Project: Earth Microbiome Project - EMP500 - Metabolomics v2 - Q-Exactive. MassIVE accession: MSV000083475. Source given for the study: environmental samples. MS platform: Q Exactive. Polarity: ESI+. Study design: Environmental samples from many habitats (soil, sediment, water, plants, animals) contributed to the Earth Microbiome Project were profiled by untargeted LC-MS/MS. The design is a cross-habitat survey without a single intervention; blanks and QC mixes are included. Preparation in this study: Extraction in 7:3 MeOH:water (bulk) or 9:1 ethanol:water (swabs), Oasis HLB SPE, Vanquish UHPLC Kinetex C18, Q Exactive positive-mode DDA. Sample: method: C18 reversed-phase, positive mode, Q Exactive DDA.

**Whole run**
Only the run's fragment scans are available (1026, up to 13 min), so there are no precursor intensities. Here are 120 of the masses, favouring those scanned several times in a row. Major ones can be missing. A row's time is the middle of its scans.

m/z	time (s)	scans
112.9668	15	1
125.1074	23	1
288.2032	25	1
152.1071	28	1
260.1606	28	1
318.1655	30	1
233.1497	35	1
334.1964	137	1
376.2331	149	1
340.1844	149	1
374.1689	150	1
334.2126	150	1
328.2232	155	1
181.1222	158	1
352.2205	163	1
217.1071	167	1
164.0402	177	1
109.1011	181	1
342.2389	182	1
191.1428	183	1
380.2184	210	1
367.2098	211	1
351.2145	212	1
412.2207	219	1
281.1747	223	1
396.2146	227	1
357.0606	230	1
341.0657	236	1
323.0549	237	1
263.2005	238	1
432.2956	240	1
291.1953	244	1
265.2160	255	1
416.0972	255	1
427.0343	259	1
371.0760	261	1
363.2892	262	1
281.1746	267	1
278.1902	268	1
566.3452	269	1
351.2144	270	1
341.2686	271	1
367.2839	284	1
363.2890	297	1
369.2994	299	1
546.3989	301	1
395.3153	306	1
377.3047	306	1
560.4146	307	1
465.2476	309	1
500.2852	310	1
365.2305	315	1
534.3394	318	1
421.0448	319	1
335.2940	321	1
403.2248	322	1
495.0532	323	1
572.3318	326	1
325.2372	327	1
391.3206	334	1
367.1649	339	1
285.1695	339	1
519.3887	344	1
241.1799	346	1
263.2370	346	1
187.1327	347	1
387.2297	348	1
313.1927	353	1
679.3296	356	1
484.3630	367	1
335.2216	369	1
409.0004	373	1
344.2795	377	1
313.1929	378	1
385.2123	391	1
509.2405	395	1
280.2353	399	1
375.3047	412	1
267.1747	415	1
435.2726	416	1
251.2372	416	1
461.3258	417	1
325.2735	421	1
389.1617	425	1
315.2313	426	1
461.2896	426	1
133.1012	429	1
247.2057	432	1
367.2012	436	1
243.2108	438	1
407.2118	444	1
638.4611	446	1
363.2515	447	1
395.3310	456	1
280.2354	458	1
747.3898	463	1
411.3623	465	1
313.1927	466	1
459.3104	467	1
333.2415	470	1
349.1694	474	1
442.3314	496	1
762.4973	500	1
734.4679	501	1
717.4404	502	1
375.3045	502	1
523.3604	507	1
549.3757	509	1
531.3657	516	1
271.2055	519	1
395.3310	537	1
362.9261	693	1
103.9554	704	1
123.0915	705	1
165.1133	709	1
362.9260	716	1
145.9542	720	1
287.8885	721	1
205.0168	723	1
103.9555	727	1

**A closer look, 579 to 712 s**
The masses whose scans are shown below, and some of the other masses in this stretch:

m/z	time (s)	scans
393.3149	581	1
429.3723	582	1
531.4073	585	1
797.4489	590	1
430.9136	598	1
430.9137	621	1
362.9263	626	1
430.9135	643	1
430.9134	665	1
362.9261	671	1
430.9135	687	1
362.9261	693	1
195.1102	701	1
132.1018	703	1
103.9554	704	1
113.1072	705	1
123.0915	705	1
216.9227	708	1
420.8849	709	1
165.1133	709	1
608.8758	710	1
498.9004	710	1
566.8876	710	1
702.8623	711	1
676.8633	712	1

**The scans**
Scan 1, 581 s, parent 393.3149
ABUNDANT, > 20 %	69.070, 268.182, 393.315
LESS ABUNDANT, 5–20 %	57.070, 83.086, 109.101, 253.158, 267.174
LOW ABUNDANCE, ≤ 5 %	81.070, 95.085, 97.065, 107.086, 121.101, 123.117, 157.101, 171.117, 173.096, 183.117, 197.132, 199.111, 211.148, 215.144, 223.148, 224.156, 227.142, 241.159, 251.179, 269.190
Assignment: Ion formula C28H41O+; adduct and structure open.
Peaks:
  57.070 = C4H9+
  69.070 = C5H9+
  81.070 = C6H9+
  83.086 = C6H11+
  95.085 = C7H11+
  109.101 = C8H13+
  199.111 = C14H15O+
  211.148 = C16H19+
  253.158 = C18H21O+
  267.174 = C19H23O+
  268.182 = C19H24O+•
  269.190 = C19H25O+
  393.315 = precursor

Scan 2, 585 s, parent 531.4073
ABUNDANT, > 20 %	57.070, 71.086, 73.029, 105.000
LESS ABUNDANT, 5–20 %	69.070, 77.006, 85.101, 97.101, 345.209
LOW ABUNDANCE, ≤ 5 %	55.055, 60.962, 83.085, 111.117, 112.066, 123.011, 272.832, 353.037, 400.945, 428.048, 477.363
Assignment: Likely CCCCCCCCCCCCOC(=O)CCSCCC(=O)OCCCCCCC(O)CCCCC or a close isomer (C30H58O5S, [M+H]+). Class: Carboxylic acids and derivatives.
Peaks:
  57.070 = C4H9+
  69.070 = C5H9+
  71.086 = C5H11+
  73.029 = C3H5O2+
  77.006 = C2H5OS+
  85.101 = C6H13+
  97.101 = C7H13+
  105.000 = C3H5O2S+
  345.209 = C18H33O4S+

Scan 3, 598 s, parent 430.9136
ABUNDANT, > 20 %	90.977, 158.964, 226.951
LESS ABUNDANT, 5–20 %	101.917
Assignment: Reads as salt cluster ion.

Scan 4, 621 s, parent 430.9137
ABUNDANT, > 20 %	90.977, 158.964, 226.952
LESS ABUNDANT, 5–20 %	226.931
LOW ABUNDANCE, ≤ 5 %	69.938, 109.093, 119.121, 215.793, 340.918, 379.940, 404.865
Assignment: Reads as salt cluster ion.

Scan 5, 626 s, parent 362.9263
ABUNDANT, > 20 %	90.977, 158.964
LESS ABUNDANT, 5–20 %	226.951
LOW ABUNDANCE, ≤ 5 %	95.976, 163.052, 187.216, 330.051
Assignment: Reads as salt cluster ion.

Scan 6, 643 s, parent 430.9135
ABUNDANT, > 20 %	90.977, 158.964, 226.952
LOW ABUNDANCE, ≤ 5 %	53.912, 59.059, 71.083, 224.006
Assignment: Reads as salt cluster ion.

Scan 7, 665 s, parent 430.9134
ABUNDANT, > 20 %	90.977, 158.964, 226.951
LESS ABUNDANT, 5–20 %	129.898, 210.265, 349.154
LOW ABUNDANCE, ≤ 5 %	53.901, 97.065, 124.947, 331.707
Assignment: Reads as salt cluster ion.

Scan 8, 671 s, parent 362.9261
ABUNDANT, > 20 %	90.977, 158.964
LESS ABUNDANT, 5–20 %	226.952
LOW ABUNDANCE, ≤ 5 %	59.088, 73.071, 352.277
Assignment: Reads as salt cluster ion.

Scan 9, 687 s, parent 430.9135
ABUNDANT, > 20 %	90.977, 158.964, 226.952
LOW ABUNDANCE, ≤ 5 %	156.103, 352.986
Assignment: Reads as salt cluster ion.

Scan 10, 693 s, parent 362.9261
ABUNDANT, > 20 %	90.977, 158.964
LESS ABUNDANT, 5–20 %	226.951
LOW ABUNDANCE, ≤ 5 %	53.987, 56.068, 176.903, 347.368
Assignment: Reads as salt cluster ion.

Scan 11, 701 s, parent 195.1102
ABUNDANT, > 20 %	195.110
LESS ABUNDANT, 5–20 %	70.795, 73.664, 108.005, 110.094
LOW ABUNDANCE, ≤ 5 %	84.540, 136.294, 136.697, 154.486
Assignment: C8H16N2NaO2+; most likely C8H16N2O2 as [M+Na]+. No structure assigned.

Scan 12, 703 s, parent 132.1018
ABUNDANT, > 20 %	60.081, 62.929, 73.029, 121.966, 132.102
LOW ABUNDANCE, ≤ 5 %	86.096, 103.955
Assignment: C6H14NO2+; most likely C6H14NO2 as [M]+. No structure assigned. Class: Organonitrogen compounds.
Structure candidates, most likely first:
  2-formyloxyethyl(trimethyl)azanium, C[N+](C)(C)CCOC=O as [M]+, p=0.44
  Beta-alanine betaine, C[N+](C)(C)CCC(=O)[O-] as [M+H]+, p=0.11
  other, p=0.45
Peaks:
  60.081 = C3H10N+ (loss of C3H4O2)
  73.029 = C3H5O2+ (loss of C3H9N)
  132.102 = precursor

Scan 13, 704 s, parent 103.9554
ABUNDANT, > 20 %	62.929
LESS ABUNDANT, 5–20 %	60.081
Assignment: Reads as inorganic or metal-containing ion. A better scan would help confirm this.

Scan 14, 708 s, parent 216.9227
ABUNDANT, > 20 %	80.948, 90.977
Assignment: Likely salt cluster ion: C2H2O4ClNa4+.

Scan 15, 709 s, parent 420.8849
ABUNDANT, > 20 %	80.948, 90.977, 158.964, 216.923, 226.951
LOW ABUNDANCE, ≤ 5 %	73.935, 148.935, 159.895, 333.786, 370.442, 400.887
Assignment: Reads as inorganic or metal-containing ion.

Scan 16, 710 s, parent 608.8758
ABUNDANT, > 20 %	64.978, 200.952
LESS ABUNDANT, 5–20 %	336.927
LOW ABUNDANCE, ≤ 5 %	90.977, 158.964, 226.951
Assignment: Reads as inorganic or metal-containing ion.

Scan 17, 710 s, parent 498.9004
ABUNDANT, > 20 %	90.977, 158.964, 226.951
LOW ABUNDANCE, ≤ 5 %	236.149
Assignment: Reads as salt cluster ion.

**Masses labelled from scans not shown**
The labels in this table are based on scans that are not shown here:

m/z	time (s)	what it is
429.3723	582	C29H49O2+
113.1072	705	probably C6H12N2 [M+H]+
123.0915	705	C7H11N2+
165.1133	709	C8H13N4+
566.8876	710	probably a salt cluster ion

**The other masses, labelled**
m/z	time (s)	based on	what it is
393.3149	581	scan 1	C28H41O+
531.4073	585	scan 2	likely CCCCCCCCCCCCOC(=O)CCSCCC(=O)OCCCCCCC(O)CCCCC or an isomer, C30H58O5S [M+H]+, usually a lab contaminant
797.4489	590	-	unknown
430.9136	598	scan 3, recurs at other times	probably a salt cluster ion (perhaps background, or a peak's tail)
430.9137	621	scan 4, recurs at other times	probably a salt cluster ion (perhaps background, or a peak's tail)
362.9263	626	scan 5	probably a salt cluster ion
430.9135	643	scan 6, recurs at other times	probably a salt cluster ion (perhaps background, or a peak's tail)
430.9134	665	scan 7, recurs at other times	probably a salt cluster ion (perhaps background, or a peak's tail)
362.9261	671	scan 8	probably a salt cluster ion
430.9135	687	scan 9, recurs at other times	probably a salt cluster ion (perhaps background, or a peak's tail)
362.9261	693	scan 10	probably a salt cluster ion
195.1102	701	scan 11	probably C8H16N2O2 [M+Na]+
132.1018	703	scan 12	probably C6H14NO2 [M]+
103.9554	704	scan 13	probably an inorganic or metal-containing ion
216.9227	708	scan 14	probably a salt cluster ion
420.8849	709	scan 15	probably an inorganic or metal-containing ion
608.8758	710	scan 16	probably an inorganic or metal-containing ion
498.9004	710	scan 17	probably a salt cluster ion
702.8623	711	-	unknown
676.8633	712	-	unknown